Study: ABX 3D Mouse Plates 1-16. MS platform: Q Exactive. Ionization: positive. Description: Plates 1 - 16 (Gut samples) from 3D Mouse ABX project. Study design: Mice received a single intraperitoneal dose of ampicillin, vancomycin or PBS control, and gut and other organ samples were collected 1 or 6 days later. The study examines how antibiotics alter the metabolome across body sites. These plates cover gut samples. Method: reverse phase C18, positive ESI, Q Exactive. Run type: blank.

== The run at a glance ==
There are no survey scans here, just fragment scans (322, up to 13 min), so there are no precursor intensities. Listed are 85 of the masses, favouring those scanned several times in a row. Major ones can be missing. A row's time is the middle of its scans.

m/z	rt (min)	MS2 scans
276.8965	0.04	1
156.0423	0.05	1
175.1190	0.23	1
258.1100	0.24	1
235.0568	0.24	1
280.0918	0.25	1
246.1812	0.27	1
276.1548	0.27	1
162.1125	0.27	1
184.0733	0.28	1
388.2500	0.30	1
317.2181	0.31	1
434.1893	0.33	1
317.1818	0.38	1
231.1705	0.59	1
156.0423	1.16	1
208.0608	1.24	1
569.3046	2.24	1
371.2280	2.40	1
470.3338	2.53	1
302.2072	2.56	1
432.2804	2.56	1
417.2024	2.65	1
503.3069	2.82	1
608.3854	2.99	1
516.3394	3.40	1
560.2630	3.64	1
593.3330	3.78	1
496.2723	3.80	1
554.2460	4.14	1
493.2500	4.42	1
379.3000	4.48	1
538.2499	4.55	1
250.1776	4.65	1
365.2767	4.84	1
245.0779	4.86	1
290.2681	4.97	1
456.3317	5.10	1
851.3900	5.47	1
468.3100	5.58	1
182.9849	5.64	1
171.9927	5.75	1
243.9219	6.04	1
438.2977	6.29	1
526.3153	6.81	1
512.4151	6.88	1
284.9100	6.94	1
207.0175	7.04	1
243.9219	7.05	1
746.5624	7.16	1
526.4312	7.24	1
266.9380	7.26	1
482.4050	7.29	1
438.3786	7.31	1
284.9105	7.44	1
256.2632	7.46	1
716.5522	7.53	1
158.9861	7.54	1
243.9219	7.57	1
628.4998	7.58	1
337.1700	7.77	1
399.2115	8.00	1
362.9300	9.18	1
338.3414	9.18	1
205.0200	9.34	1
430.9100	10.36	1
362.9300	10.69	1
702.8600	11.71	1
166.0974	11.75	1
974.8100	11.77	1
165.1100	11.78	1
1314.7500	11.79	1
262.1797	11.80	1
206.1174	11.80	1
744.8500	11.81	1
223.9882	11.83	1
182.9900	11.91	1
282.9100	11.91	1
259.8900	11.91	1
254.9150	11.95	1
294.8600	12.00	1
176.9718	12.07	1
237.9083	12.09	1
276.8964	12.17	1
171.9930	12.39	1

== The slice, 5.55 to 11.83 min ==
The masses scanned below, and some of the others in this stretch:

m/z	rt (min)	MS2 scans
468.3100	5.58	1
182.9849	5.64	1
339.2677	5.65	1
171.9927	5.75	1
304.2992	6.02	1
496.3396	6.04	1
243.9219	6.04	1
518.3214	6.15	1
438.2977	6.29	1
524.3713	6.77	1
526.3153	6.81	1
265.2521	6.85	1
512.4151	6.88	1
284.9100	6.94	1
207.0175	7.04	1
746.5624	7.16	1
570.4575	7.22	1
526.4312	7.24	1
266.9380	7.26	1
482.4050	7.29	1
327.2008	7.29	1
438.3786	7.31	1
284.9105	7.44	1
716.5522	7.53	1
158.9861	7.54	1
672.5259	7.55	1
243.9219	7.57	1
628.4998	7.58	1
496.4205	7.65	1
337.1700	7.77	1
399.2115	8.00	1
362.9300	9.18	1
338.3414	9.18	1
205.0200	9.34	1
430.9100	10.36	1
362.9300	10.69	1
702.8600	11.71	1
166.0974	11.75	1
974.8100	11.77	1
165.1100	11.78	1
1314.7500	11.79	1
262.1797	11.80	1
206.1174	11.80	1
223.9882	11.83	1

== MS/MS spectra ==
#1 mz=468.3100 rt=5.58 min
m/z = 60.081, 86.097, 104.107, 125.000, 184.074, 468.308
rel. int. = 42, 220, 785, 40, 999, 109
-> LPC 14:0, C22H46NO7P, [M+H]+; lysophosphatidylcholine by its class-specific fragments. Branching and the place of the chain on the backbone are not determined.
Fragment ions:
- m/z 60.081 C3H10N+
- m/z 86.097 C5H12N+
- m/z 104.107 C5H14NO+
- m/z 125.000 C2H6O4P+
- m/z 184.074 C5H15NO4P+
- m/z 468.308 C22H47NO7P+ precursor

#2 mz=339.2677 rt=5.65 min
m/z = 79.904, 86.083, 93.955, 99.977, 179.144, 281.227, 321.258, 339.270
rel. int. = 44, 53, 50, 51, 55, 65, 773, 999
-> Tentative composition C24H35O+. (p = 0.86).
Fragment ions:
- m/z 179.144 C12H19O+
- m/z 281.227 C21H29+ (loss of C3H6O)
- m/z 321.258 C24H33+ (loss of H2O)
- m/z 339.270 C24H35O+ precursor

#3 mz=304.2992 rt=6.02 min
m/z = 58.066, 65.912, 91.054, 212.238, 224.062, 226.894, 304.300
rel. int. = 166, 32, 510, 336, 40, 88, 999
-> [M]+ of C21H38N: Benzododecinium, CCCCCCCCCCCC[N+](C)(C)Cc1ccccc1, or an isomer much like it. (p = 0.96). Likely class: Benzene and substituted derivatives.
Fragment ions:
- m/z 58.066 C3H8N+
- m/z 91.054 C7H7+
- m/z 212.238 C14H30N+ (loss of C7H8)
- m/z 304.300 C21H38N+ precursor

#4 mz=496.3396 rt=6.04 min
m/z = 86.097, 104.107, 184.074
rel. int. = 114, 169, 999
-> lysophosphatidylcholine; LPC 16:0; C24H50NO7P; [M+H]+.
Fragment ions:
- m/z 86.097 C5H12N+
- m/z 104.107 C5H14NO+
- m/z 184.074 C5H15NO4P+

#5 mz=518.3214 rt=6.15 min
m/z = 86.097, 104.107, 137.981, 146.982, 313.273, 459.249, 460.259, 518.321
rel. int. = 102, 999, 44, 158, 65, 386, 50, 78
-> [M+Na]+ of LPC 16:0, C24H50NO7P; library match, given at the level the spectrum supports.
Fragment ions:
- m/z 86.097 C5H12N+
- m/z 104.107 C5H14NO+
- m/z 146.982 C2H5NaO4P+
- m/z 459.249 C21H41NaO7P+ (loss of C3H9N)
- m/z 518.321 C24H50NNaO7P+ precursor

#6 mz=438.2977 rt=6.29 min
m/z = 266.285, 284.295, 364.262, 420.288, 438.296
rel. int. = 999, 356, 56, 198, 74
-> Lipid LPE O-16:1 (C21H44NO6P, [M+H]+); chains and positions are not fixed. (p = 0.93).
Fragment ions:
- m/z 266.285 C18H36N+
- m/z 284.295 C18H38NO+
- m/z 364.262 C18H39NO4P+ (loss of C3H6O2)
- m/z 420.288 C21H43NO5P+ (loss of H2O)
- m/z 438.296 C21H45NO6P+ precursor

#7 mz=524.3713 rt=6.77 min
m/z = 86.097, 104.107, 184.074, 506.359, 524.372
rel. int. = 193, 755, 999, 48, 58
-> Lipid: LPC 18:0 (C26H54NO7P, [M+H]+).
Fragment ions:
- m/z 86.097 C5H12N+
- m/z 104.107 C5H14NO+
- m/z 184.074 C5H15NO4P+
- m/z 524.372 C26H55NO7P+ precursor

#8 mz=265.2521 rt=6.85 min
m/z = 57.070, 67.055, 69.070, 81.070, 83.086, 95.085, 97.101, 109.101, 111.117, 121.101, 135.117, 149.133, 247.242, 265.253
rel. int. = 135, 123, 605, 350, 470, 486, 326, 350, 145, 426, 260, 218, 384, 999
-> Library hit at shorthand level: FA 18:1 | C18H34O2 | [M+H-H2O]+. Class: fatty acid.
Fragment ions:
- m/z 57.070 C4H9+
- m/z 67.055 C5H7+
- m/z 69.070 C5H9+
- m/z 81.070 C6H9+
- m/z 83.086 C6H11+
- m/z 95.085 C7H11+
- m/z 97.101 C7H13+
- m/z 109.101 C8H13+
- m/z 111.117 C8H15+
- m/z 121.101 C9H13+
- m/z 135.117 C10H15+
- m/z 149.133 C11H17+
- m/z 247.242 C18H31+ (loss of H2O)
- m/z 265.253 C18H33O+ precursor

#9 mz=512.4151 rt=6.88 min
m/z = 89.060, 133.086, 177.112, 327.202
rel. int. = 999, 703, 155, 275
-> Ion C26H58NO8+, likely [M+NH4]+ of C26H54O8; structure open. (p = 0.96). Likely class: Organooxygen compounds.
Fragment ions:
- m/z 89.060 C4H9O2+
- m/z 133.086 C6H13O3+
- m/z 177.112 C8H17O4+
- m/z 327.202 C14H31O8+

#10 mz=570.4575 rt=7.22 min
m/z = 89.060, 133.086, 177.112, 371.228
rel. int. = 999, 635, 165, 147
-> Ion C29H64NO9+, likely [M+NH4]+ of C29H60O9; structure open. (p = 0.96). Likely class: Organooxygen compounds.
Possible structures for C29H60O9 [M+NH4]+ (probability):
- CCCCCCCCCCCC(C)OCCOCCOCCOCCOCCOCCOCCOCCO 26%
- CCCCCCCCCCCCCOCCOCCOCCOCCOCCOCCOCCOCCO 14%
- CCCCCCCCCCC(CC)OCCOCCOCCOCCOCCOCCOCCOCCO (in silico) 4%
- CCCCCCC(CCCCCC)OCCOCCOCCOCCOCCOCCOCCOCCO (in silico) 3%
- none of these 53%
Fragment ions:
- m/z 89.060 C4H9O2+
- m/z 133.086 C6H13O3+
- m/z 177.112 C8H17O4+
- m/z 371.228 C16H35O9+

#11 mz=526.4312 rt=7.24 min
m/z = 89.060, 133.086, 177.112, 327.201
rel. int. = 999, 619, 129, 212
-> Ion C27H60NO8+, likely [M+NH4]+ of C27H56O8; structure open. (p = 0.98). Likely class: Organooxygen compounds.
Possible structures for C27H56O8 [M+NH4]+ (probability):
- CCCCCCCCCCCCCOCCOCCOCCOCCOCCOCCOCCO 19%
- CCCCCCCCCCCC(C)OCCOCCOCCOCCOCCOCCOCCO (in silico) 10%
- none of these 71%
Fragment ions:
- m/z 327.201 C14H31O8+

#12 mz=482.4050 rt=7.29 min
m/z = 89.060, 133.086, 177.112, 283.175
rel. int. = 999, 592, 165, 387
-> Ion C25H56NO7+, likely [M+NH4]+ of C25H52O7; structure open. (p = 0.93).
Possible structures for C25H52O7 [M+NH4]+ (probability):
- CCCCCCCCCCCCCOCCOCCOCCOCCOCCOCCO 28%
- CCCCCCCCCCCC(C)OCCOCCOCCOCCOCCOCCO (in silico) 6%
- none of these 66%
Fragment ions:
- m/z 283.175 C12H27O7+

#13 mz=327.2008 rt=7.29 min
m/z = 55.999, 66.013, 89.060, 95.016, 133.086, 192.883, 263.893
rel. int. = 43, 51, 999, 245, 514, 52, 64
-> [M+H]+ of C14H30O8: heptaethylene glycol, OCCOCCOCCOCCOCCOCCOCCO. (p = 0.96).
Possible structures for C14H30O8 [M+H]+ (probability):
- heptaethylene glycol, OCCOCCOCCOCCOCCOCCOCCO 96%
- none of these 4%
Fragment ions:
- m/z 89.060 C4H9O2+ (piece *CCOCCO)
- m/z 133.086 C6H13O3+ (piece *CCOCCOCCO)

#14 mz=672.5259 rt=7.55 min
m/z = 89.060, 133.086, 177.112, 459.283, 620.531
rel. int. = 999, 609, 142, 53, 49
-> Ion C34H74NO11+, likely [M+NH4]+ of C34H70O11; structure open. (p = 0.91). Likely class: Organooxygen compounds.
Possible structures for C34H70O11 [M+NH4]+ (probability):
- CCCCCCCCCCCCCCOCCOCCOCCOCCOCCOCCOCCOCCOCCOCCO 28%
- CCCCCCCCCCCCC(C)OCCOCCOCCOCCOCCOCCOCCOCCOCCOCCO (in silico) 5%
- none of these 67%
Fragment ions:
- m/z 89.060 C4H9O2+
- m/z 133.086 C6H13O3+
- m/z 177.112 C8H17O4+

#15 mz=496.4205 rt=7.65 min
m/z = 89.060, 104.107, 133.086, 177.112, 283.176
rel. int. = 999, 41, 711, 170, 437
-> Ion C26H58NO7+, likely [M+NH4]+ of C26H54O7; structure open. (p = 0.90). Likely class: Organooxygen compounds.
Fragment ions:
- m/z 283.176 C12H27O7+

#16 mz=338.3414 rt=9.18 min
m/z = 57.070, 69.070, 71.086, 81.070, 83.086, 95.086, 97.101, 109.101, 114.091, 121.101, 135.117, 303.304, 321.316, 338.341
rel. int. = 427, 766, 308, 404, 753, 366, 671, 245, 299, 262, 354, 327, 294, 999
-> Lipid FA 22:1 amide (C22H43NO, [M+H]+), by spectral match. (fatty acid amide).
Fragment ions:
- m/z 57.070 C4H9+
- m/z 69.070 C5H9+
- m/z 71.086 C5H11+
- m/z 81.070 C6H9+
- m/z 83.086 C6H11+
- m/z 95.086 C7H11+
- m/z 97.101 C7H13+
- m/z 109.101 C8H13+
- m/z 114.091 C6H12NO+
- m/z 121.101 C9H13+
- m/z 135.117 C10H15+
- m/z 321.316 C22H41O+ (loss of NH3)
- m/z 338.341 C22H44NO+ precursor

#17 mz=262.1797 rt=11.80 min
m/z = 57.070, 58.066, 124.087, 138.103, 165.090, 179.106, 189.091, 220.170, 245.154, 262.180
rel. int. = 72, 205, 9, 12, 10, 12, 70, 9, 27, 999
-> The ion is C16H24NO2+. (p = 1.00).
Fragment ions:
- m/z 57.070 C4H9+
- m/z 58.066 C3H8N+
- m/z 165.090 C10H13O2+ (loss of C6H11N)
- m/z 179.106 C11H15O2+ (loss of C5H9N)
- m/z 189.091 C12H13O2+ (loss of C4H11N)
- m/z 220.170 C14H22NO+ (loss of C2H2O)
- m/z 245.154 C16H21O2+ (loss of NH3)
- m/z 262.180 C16H24NO2+ precursor

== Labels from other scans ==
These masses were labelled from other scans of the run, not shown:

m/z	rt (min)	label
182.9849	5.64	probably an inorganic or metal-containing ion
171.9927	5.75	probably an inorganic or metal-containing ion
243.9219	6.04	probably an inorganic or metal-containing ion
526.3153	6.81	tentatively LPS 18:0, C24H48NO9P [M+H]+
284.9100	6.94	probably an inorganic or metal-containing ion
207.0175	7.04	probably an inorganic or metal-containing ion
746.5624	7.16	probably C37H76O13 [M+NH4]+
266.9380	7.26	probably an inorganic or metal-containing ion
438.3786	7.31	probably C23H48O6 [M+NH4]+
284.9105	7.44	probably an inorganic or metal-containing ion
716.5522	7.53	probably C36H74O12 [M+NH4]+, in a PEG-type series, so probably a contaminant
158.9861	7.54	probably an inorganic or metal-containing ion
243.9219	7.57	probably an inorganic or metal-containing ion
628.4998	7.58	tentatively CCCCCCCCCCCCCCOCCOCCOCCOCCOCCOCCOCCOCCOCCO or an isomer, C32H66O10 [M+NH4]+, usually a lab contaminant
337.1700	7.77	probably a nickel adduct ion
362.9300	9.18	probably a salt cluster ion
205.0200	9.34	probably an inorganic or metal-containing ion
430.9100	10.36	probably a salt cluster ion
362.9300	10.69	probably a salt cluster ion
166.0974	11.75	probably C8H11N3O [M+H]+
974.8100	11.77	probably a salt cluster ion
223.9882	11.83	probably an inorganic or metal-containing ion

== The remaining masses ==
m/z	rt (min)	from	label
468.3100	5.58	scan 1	LPC 14:0, C22H46NO7P [M+H]+
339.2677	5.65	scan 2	tentatively C24H35O+
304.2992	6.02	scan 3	Benzododecinium or an isomer, C21H38N [M]+, usually a lab contaminant
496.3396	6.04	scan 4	LPC 16:0, C24H50NO7P [M+H]+
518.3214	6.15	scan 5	putatively LPC 16:0, C24H50NO7P [M+Na]+
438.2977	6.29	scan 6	LPE O-16:1, C21H44NO6P [M+H]+
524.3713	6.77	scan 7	LPC 18:0, C26H54NO7P [M+H]+
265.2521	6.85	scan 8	putatively FA 18:1, C18H34O2 [M+H-H2O]+
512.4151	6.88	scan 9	probably C26H54O8 [M+NH4]+, in a PEG-type series, so probably a contaminant
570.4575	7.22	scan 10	probably C29H60O9 [M+NH4]+
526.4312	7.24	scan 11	probably C27H56O8 [M+NH4]+
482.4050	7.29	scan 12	probably C25H52O7 [M+NH4]+
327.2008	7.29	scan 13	heptaethylene glycol, C14H30O8 [M+H]+, usually a lab contaminant
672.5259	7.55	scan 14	probably C34H70O11 [M+NH4]+, in a PEG-type series, so probably a contaminant
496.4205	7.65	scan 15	probably C26H54O7 [M+NH4]+, in a PEG-type series, so probably a contaminant
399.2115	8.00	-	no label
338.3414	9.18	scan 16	putatively FA 22:1 amide, C22H43NO [M+H]+, usually a lab contaminant
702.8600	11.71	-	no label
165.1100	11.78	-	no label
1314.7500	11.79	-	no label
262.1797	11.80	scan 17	C16H24NO2+
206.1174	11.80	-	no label